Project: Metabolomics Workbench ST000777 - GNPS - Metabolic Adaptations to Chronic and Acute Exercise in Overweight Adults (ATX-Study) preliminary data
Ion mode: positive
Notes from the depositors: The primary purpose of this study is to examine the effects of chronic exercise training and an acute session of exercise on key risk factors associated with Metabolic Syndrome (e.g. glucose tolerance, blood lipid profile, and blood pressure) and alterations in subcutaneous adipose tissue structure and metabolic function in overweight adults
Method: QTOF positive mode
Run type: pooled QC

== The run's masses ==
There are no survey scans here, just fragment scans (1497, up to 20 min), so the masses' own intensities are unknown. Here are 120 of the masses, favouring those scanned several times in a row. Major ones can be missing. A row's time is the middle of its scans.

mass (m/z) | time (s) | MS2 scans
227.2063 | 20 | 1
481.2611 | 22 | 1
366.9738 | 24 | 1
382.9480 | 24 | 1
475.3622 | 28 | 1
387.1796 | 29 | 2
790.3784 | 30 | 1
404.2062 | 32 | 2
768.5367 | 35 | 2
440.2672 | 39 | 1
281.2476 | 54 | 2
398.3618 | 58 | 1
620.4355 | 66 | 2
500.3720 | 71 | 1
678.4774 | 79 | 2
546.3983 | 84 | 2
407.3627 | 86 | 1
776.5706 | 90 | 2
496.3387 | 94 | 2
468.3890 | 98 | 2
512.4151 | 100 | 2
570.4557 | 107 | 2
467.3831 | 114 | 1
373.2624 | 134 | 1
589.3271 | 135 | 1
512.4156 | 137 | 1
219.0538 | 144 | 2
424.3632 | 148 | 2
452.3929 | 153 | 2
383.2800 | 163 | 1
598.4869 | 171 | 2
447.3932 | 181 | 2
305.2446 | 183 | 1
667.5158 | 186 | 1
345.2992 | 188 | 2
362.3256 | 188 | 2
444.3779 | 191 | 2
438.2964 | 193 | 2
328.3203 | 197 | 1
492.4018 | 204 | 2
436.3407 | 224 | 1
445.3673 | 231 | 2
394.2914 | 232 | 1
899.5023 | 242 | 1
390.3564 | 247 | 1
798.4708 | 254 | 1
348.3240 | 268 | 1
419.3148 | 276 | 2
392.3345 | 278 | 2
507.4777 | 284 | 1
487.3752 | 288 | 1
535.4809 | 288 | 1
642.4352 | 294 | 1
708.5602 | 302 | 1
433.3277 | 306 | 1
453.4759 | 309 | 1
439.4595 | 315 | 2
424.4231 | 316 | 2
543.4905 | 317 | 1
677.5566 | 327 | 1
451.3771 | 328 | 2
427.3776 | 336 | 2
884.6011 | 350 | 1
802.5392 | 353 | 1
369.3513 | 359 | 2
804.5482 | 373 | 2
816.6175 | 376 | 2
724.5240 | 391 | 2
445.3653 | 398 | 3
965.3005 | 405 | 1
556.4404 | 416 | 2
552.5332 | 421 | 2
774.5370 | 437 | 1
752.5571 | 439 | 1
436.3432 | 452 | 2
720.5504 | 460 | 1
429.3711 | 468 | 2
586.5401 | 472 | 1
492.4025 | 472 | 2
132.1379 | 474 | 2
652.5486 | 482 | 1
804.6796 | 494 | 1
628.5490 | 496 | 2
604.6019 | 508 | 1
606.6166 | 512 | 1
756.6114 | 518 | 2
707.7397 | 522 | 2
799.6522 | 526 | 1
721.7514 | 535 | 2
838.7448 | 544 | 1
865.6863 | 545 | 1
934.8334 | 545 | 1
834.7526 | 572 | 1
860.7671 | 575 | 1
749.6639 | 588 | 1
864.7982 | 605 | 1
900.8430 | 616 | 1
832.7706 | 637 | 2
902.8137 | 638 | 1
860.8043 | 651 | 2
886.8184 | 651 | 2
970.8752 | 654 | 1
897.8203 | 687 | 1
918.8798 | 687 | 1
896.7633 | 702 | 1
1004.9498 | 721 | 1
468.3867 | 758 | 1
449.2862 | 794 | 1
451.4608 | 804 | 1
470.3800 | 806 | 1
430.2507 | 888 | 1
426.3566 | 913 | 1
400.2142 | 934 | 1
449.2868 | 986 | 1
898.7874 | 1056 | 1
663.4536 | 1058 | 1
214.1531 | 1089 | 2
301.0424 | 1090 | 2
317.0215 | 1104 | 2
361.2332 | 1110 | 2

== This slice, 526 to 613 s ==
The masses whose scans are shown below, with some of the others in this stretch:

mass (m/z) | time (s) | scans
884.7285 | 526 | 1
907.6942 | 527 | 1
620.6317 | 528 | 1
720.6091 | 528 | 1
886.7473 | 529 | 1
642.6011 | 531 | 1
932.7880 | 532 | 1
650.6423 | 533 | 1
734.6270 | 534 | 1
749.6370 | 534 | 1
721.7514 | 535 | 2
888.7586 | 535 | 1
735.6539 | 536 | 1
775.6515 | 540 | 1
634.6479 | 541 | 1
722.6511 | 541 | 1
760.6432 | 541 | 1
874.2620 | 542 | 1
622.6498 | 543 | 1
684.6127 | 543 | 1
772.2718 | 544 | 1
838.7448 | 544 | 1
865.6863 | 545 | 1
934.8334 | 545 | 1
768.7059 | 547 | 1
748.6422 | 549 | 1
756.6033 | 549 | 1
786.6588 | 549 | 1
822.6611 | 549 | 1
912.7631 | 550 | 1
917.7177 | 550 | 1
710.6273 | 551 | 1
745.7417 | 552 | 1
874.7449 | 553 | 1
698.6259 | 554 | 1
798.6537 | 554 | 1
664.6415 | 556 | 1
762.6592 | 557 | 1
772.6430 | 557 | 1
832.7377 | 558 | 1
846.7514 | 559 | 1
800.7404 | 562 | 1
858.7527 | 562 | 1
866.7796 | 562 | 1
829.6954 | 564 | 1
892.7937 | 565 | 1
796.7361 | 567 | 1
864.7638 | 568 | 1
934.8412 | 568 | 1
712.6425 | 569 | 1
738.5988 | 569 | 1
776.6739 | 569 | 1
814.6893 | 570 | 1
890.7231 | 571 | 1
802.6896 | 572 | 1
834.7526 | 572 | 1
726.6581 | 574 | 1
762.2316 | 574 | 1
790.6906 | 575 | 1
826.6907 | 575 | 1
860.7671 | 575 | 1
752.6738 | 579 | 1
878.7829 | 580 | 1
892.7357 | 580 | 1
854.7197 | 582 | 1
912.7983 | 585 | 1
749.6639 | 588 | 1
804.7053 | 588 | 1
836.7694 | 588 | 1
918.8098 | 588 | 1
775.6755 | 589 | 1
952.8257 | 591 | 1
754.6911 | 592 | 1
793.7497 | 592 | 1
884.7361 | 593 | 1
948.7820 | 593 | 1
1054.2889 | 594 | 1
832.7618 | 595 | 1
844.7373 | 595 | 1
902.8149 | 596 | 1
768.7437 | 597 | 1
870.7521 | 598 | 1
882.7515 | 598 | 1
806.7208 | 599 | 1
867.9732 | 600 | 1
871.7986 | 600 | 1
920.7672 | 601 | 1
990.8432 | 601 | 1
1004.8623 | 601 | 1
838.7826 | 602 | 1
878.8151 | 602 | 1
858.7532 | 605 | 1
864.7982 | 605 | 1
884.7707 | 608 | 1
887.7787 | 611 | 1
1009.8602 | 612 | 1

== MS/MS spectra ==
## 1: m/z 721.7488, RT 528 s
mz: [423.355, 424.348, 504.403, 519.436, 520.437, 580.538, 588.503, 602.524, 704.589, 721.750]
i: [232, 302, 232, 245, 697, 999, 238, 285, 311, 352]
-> Unknown.

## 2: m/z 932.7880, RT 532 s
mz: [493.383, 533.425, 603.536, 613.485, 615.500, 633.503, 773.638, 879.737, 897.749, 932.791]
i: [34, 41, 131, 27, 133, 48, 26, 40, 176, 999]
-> Best ion formula, uncertain: C57H106NO8+.
Peaks:
- 493.383 C37H49+
- 603.536 C39H71O4+
- 615.500 C39H67O5+
- 897.749 C57H101O7+ (H2O + NH3 lost)
- 932.791 C57H106NO8+ (precursor)

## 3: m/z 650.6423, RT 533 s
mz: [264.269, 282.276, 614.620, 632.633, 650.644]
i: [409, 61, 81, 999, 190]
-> Tentatively the lipid Cer 42:1;O2 (C42H83NO3, [M+H]+).
Peaks:
- 264.269 C18H34N+
- 614.620 C42H80NO+ (2 H2O lost)
- 632.633 C42H82NO2+ (H2O lost)
- 650.644 C42H84NO3+ (precursor)

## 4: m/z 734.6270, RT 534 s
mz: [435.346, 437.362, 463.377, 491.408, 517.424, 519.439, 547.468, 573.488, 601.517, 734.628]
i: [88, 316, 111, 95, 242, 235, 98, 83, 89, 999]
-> [M+NH4]+ of TG 42:3, C45H80O6 (rule-based lipid annotation). Only the total of carbons and double bonds is known.
Peaks:
- 435.346 C27H47O4+
- 437.362 C27H49O4+
- 463.377 C29H51O4+
- 491.408 C31H55O4+
- 517.424 C33H57O4+
- 519.439 C33H59O4+
- 573.488 C37H65O4+
- 601.517 C39H69O4+
- 734.628 C45H84NO6+ (precursor)

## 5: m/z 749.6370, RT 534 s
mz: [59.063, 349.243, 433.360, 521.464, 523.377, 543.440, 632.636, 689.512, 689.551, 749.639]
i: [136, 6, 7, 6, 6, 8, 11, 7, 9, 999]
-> Best ion formula, uncertain: C45H85N2O6+. Another ion of the same compound would help confirm this.

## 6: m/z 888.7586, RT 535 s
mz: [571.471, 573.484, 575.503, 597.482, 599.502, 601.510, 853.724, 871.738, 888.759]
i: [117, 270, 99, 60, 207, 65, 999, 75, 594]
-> C55H102NO7+; most likely C55H98O7 as [M+NH4]+. No structure assigned. Class: Glycerolipids.
Peaks:
- 571.471 C37H63O4+
- 573.484 C37H65O4+
- 575.503 C37H67O4+
- 599.502 C39H67O4+
- 853.724 C55H97O6+ (H2O + NH3 lost)
- 871.738 C55H99O7+ (NH3 lost)
- 888.759 C55H102NO7+ (precursor)

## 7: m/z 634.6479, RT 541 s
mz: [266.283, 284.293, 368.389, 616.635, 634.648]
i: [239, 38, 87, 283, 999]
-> Composition C42H84NO2+; not identified further.
Peaks:
- 266.283 C18H36N+
- 284.293 C18H38NO+
- 368.389 C24H50NO+
- 634.648 C42H84NO2+ (precursor)

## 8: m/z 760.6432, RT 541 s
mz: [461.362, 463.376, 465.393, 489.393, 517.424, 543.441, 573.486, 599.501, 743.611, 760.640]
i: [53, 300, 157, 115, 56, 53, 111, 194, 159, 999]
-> [M+NH4]+ of TG 44:4, C47H82O6 (rule-based lipid annotation). Only the total of carbons and double bonds is known.
Peaks:
- 461.362 C29H49O4+
- 463.376 C29H51O4+
- 465.393 C29H53O4+
- 489.393 C31H53O4+
- 517.424 C33H57O4+
- 543.441 C35H59O4+
- 573.486 C37H65O4+
- 599.501 C39H67O4+
- 760.640 C47H86NO6+ (precursor)

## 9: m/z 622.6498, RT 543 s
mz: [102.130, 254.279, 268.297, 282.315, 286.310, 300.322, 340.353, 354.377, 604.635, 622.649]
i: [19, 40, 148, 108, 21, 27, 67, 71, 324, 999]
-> Composition C41H84NO2+; not identified further. A better scan would help confirm this.

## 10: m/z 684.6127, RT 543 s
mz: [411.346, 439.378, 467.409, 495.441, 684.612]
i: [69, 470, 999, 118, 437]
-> Level 3: TG 38:0 | C41H78O6 | [M+NH4]+. Sum composition; the individual chains are not resolved.
Peaks:
- 411.346 C25H47O4+
- 439.378 C27H51O4+
- 467.409 C29H55O4+
- 495.441 C31H59O4+
- 684.612 C41H82NO6+ (precursor)

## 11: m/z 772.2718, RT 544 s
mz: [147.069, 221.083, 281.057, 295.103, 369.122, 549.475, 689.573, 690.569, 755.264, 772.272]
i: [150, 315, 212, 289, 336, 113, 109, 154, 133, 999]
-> Reads as siloxane background ion.

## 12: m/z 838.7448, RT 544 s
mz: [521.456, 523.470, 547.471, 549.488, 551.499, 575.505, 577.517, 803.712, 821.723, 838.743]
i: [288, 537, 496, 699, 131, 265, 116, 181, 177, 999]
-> Neutral losses: NH3 to 821.723, H2O + NH3 to 803.712.

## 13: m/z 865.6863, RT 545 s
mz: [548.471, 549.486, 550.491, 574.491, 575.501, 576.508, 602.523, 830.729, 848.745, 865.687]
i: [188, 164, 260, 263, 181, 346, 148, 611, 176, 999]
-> Composition C53H94NaO7+; not identified further. Class: Glycerolipids. Another ion of the same compound would help confirm this.

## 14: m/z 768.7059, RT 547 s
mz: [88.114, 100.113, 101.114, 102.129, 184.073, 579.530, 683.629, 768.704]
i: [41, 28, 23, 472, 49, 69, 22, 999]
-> Best ion formula, uncertain: C47H94NO6+. A better scan would help confirm this.

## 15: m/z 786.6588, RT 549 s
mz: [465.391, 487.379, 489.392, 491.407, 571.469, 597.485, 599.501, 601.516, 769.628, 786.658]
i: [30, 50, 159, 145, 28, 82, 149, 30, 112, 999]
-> Lipid: TG 46:5 (C49H84O6, [M+NH4]+). Only the total of carbons and double bonds is known.
Peaks:
- 465.391 C29H53O4+
- 487.379 C31H51O4+
- 489.392 C31H53O4+
- 491.407 C31H55O4+
- 571.469 C37H63O4+
- 597.485 C39H65O4+
- 599.501 C39H67O4+
- 601.516 C39H69O4+
- 786.658 C49H88NO6+ (precursor)

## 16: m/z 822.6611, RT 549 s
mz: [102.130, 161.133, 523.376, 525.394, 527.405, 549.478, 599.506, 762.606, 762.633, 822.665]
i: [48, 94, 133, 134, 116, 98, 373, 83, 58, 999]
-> Best ion formula, uncertain: C52H88NO6+.
Peaks:
- 161.133 C12H17+
- 523.376 C34H51O4+
- 525.394 C34H53O4+
- 549.478 C34H63NO4+•
- 762.606 C49H80NO5+ (C3H8O lost)
- 822.665 C52H88NO6+ (precursor)

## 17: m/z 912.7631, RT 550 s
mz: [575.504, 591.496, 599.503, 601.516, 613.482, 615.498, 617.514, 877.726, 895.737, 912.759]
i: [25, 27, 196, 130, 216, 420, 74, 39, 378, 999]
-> Best ion formula, uncertain: C57H102NO7+.
Peaks:
- 575.504 C37H67O4+
- 591.496 C37H67O5+
- 599.503 C39H67O4+
- 601.516 C39H69O4+
- 613.482 C39H65O5+
- 615.498 C39H67O5+
- 617.514 C39H69O5+
- 877.726 C57H97O6+ (H2O + NH3 lost)
- 895.737 C57H99O7+ (NH3 lost)
- 912.759 C57H102NO7+ (precursor)

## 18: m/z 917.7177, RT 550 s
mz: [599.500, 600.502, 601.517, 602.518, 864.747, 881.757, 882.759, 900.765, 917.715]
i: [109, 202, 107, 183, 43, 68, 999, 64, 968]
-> Composition C57H98NaO7+; not identified further. Another ion of the same compound would help confirm this.

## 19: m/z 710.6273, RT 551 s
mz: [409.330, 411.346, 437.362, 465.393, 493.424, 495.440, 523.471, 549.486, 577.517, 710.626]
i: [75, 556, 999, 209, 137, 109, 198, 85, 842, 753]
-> [M+NH4]+ of TG 40:1, C43H80O6 (rule-based lipid annotation).
Peaks:
- 409.330 C25H45O4+
- 411.346 C25H47O4+
- 437.362 C27H49O4+
- 465.393 C29H53O4+
- 493.424 C31H57O4+
- 495.440 C31H59O4+
- 523.471 C33H63O4+
- 549.486 C35H65O4+
- 577.517 C37H69O4+
- 710.626 C43H84NO6+ (precursor)

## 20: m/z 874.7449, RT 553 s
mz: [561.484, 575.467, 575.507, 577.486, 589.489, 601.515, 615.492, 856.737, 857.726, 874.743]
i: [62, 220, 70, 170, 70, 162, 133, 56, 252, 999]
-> Best ion formula, uncertain: C54H100NO7+.
Peaks:
- 575.467 C36H63O5+
- 601.515 C39H69O4+
- 856.737 C54H98NO6+ (H2O lost)
- 857.726 C54H97O7+ (NH3 lost)
- 874.743 C54H100NO7+ (precursor)

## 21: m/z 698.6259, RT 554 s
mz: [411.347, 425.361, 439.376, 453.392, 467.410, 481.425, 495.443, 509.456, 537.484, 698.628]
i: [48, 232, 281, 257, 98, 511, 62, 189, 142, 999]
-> [M+NH4]+ of TG 39:0, C42H80O6 (rule-based lipid annotation). Only the total of carbons and double bonds is known.
Peaks:
- 411.347 C25H47O4+
- 425.361 C26H49O4+
- 439.376 C27H51O4+
- 453.392 C28H53O4+
- 467.410 C29H55O4+
- 481.425 C30H57O4+
- 495.443 C31H59O4+
- 509.456 C32H61O4+
- 698.628 C42H84NO6+ (precursor)

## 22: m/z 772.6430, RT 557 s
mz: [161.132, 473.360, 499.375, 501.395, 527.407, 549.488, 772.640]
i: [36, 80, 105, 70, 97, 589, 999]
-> Best ion formula, uncertain: C48H86NO6+.
Peaks:
- 161.132 C12H17+
- 473.360 C30H49O4+
- 499.375 C32H51O4+
- 501.395 C32H53O4+
- 527.407 C34H55O4+
- 549.488 C35H65O4+
- 772.640 C48H86NO6+ (precursor)

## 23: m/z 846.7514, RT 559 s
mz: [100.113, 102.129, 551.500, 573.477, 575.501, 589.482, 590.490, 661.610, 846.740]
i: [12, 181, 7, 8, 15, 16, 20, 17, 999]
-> Best ion formula, uncertain: C53H100NO6+.

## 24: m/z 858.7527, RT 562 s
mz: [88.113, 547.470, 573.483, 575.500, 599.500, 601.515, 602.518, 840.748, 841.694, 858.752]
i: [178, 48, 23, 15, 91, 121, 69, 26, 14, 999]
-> Best ion formula, uncertain: C54H100NO6+. A better scan would help confirm this.

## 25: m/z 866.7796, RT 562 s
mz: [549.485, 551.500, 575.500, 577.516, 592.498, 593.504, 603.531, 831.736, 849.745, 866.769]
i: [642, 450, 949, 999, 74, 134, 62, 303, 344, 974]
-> Composition C53H104NO7+; not identified further.

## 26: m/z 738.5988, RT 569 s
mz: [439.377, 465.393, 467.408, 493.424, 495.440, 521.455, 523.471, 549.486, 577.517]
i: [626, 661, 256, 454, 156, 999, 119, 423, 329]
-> Tentative formulas, best first: C47H80NO5+, score 0.42.

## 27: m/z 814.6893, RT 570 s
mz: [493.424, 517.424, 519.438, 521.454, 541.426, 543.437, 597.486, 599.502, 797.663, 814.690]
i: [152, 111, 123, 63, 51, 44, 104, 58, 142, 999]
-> triacylglycerol; TG 48:5; C51H88O6; [M+NH4]+.
Peaks:
- 493.424 C31H57O4+
- 517.424 C33H57O4+
- 519.438 C33H59O4+
- 521.454 C33H61O4+
- 541.426 C35H57O4+
- 543.437 C35H59O4+
- 597.486 C39H65O4+
- 599.502 C39H67O4+
- 797.663 C51H89O6+ (NH3 lost)
- 814.690 C51H92NO6+ (precursor)

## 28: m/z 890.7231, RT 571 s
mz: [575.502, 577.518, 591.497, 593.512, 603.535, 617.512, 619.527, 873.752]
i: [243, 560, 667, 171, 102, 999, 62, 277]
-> Best ion formula, uncertain: C57H96NO6+.
Peaks:
- 575.502 C37H67O4+
- 577.518 C37H69O4+
- 591.497 C37H67O5+
- 593.512 C37H69O5+
- 603.535 C39H71O4+
- 617.512 C39H69O5+
- 619.527 C39H71O5+

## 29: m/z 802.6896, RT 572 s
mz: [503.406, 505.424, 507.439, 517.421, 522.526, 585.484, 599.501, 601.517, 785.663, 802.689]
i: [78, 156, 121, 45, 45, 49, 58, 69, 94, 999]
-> Composition C50H92NO6+; not identified further. Class: Glycerolipids.
Peaks:
- 503.406 C32H55O4+
- 505.424 C32H57O4+
- 507.439 C32H59O4+
- 522.526 C34H68NO2+
- 599.501 C39H67O4+
- 601.517 C39H69O4+
- 785.663 C50H89O6+ (NH3 lost)
- 802.689 C50H92NO6+ (precursor)

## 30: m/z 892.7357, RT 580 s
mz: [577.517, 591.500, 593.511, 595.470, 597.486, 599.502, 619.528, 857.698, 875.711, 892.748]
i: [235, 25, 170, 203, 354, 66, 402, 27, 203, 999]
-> [M+NH4]+ of TG 54:8, C57H94O6 (rule-based lipid annotation).
Peaks:
- 577.517 C37H69O4+
- 591.500 C37H67O5+
- 593.511 C37H69O5+
- 595.470 C39H63O4+
- 597.486 C39H65O4+
- 599.502 C39H67O4+
- 619.528 C39H71O5+
- 857.698 C57H93O5+ (H2O + NH3 lost)
- 875.711 C57H95O6+ (NH3 lost)
- 892.748 C57H98NO6+ (precursor)

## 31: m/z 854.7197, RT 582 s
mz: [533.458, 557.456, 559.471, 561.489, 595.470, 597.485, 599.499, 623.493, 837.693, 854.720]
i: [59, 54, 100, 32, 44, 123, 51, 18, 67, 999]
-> Lipid: TG 51:6 (C54H92O6, [M+NH4]+).
Peaks:
- 533.458 C34H61O4+
- 557.456 C36H61O4+
- 559.471 C36H63O4+
- 561.489 C36H65O4+
- 595.470 C39H63O4+
- 597.485 C39H65O4+
- 623.493 C40H65NO4+•
- 837.693 C54H93O6+ (NH3 lost)
- 854.720 C54H96NO6+ (precursor)

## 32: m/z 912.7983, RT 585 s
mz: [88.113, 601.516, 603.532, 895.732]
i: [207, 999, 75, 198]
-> C58H106NO6+; most likely C58H102O6 as [M+NH4]+. No structure assigned. Class: Glycerolipids.
Peaks:
- 601.516 C39H69O4+
- 603.532 C39H71O4+

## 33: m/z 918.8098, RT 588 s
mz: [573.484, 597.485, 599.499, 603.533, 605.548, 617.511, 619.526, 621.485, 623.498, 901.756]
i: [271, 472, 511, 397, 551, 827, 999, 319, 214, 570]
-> Best ion formula, uncertain: C57H108NO7+.
Peaks:
- 603.533 C39H71O4+
- 605.548 C39H73O4+
- 617.511 C39H69O5+
- 619.526 C39H71O5+

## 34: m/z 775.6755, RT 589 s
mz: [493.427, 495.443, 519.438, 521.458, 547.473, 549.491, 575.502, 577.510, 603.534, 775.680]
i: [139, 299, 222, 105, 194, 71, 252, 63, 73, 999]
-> C49H91O6+; most likely C49H90O6 as [M+H]+. No structure assigned.
Peaks:
- 493.427 C31H57O4+
- 495.443 C31H59O4+
- 519.438 C33H59O4+
- 521.458 C33H61O4+
- 547.473 C35H63O4+
- 575.502 C37H67O4+
- 603.534 C39H71O4+
- 775.680 C49H91O6+ (precursor)

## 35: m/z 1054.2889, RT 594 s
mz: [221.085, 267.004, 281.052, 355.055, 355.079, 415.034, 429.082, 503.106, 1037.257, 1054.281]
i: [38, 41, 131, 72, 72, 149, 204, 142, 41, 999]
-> Reads as siloxane background ion. A better scan would help confirm this.

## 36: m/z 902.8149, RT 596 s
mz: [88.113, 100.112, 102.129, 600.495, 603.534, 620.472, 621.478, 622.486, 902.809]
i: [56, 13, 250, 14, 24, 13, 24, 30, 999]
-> Composition C57H108NO6+; not identified further. A better scan would help confirm this.

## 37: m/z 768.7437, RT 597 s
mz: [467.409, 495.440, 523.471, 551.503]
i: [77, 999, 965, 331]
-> Composition C48H98NO5+; not identified further. Much of the strong signal is not assigned to this ion.

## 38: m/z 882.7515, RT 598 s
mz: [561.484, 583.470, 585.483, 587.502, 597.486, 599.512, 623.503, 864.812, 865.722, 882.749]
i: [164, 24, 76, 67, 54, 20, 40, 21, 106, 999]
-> [M+NH4]+ of TG 53:6, C56H96O6 (rule-based lipid annotation).
Peaks:
- 583.470 C38H63O4+
- 587.502 C38H67O4+
- 597.486 C39H65O4+
- 623.503 C41H67O4+
- 865.722 C56H97O6+ (NH3 lost)
- 882.749 C56H100NO6+ (precursor)

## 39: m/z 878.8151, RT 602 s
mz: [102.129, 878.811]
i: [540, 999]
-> Best ion formula, uncertain: C55H108NO6+. A better scan would help confirm this.

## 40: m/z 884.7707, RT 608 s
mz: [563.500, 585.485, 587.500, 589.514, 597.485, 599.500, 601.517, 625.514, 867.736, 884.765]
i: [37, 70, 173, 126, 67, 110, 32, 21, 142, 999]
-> Composition C56H102NO6+; not identified further. Class: Glycerolipids.
Peaks:
- 563.500 C36H67O4+
- 585.485 C38H65O4+
- 587.500 C38H67O4+
- 597.485 C39H65O4+
- 599.500 C39H67O4+
- 601.517 C39H69O4+
- 884.765 C56H102NO6+ (precursor)

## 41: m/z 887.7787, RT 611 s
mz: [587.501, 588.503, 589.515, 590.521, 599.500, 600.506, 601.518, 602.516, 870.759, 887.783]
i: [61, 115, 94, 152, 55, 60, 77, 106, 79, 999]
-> Best ion formula, uncertain: C55H103N2O6+. Another ion of the same compound would help confirm this.
Peaks:
- 602.516 C38H68NO4+
- 870.759 C55H100NO6+ (NH3 lost)
- 887.783 C55H103N2O6+ (precursor)

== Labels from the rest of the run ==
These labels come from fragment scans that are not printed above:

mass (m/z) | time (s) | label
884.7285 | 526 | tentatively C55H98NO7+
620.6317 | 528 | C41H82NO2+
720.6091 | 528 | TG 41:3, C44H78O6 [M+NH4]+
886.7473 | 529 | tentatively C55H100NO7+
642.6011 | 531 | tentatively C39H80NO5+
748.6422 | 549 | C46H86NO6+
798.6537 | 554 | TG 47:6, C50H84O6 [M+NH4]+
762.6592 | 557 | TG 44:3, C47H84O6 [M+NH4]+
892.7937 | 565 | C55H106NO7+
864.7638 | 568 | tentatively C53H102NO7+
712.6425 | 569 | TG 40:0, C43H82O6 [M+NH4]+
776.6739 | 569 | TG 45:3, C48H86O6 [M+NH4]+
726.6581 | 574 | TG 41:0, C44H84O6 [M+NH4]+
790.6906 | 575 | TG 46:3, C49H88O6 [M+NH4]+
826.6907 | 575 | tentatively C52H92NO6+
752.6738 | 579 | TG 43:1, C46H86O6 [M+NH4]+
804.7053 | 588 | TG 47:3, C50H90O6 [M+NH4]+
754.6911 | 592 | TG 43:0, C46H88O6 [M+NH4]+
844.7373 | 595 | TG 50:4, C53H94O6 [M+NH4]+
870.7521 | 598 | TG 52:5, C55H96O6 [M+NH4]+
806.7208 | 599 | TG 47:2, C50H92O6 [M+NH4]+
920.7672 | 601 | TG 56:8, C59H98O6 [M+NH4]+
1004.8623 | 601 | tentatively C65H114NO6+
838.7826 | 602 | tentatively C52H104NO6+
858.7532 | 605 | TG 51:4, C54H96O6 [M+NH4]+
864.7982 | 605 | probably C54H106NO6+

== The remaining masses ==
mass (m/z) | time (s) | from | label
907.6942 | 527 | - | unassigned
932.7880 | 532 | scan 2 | tentatively C57H106NO8+
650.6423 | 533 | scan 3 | tentatively Cer 42:1;O2, C42H83NO3 [M+H]+
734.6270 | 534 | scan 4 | TG 42:3, C45H80O6 [M+NH4]+
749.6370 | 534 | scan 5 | tentatively C45H85N2O6+
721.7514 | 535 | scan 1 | unassigned
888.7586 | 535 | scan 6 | probably C55H98O7 [M+NH4]+
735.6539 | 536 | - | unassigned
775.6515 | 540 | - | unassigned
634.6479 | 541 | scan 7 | C42H84NO2+
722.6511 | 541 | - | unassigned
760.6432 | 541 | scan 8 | TG 44:4, C47H82O6 [M+NH4]+
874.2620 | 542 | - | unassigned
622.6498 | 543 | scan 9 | probably C41H84NO2+
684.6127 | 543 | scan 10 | TG 38:0, C41H78O6 [M+NH4]+
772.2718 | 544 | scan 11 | probably a siloxane background ion
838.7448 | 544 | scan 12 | unassigned
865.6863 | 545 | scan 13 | probably C53H94NaO7+
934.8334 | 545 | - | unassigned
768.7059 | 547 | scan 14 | tentatively C47H94NO6+
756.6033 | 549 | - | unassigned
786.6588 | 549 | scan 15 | TG 46:5, C49H84O6 [M+NH4]+
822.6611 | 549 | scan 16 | tentatively C52H88NO6+
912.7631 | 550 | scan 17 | tentatively C57H102NO7+
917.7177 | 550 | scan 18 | probably C57H98NaO7+
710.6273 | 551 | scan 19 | TG 40:1, C43H80O6 [M+NH4]+
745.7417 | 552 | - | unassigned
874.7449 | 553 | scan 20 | tentatively C54H100NO7+
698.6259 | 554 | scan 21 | TG 39:0, C42H80O6 [M+NH4]+
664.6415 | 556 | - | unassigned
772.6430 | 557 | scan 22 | tentatively C48H86NO6+
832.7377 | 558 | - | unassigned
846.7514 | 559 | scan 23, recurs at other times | tentatively C53H100NO6+ (perhaps background, or a peak's tail)
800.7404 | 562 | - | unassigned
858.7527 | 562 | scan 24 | tentatively C54H100NO6+
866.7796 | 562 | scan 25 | probably C53H104NO7+
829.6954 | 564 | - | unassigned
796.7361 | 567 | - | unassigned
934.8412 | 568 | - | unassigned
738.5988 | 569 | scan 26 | unassigned
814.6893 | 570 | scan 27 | TG 48:5, C51H88O6 [M+NH4]+
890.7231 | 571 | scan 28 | tentatively C57H96NO6+
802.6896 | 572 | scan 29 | C50H92NO6+
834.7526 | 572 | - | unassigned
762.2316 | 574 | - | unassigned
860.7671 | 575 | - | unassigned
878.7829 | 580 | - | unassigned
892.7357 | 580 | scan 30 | TG 54:8, C57H94O6 [M+NH4]+
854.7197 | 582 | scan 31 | TG 51:6, C54H92O6 [M+NH4]+
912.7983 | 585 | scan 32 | probably C58H102O6 [M+NH4]+
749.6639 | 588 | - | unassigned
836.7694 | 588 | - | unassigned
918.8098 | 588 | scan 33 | tentatively C57H108NO7+
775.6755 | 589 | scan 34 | probably C49H90O6 [M+H]+
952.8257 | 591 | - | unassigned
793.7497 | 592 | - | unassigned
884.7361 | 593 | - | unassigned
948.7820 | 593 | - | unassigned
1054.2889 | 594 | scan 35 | probably a siloxane background ion
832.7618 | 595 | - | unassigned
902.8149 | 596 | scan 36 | probably C57H108NO6+
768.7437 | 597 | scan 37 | probably C48H98NO5+ (the spectrum may be mixed)
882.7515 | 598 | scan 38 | TG 53:6, C56H96O6 [M+NH4]+
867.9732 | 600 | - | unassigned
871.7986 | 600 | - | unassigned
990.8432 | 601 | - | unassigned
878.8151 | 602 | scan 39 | tentatively C55H108NO6+
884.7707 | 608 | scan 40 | C56H102NO6+
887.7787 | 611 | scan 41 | tentatively C55H103N2O6+
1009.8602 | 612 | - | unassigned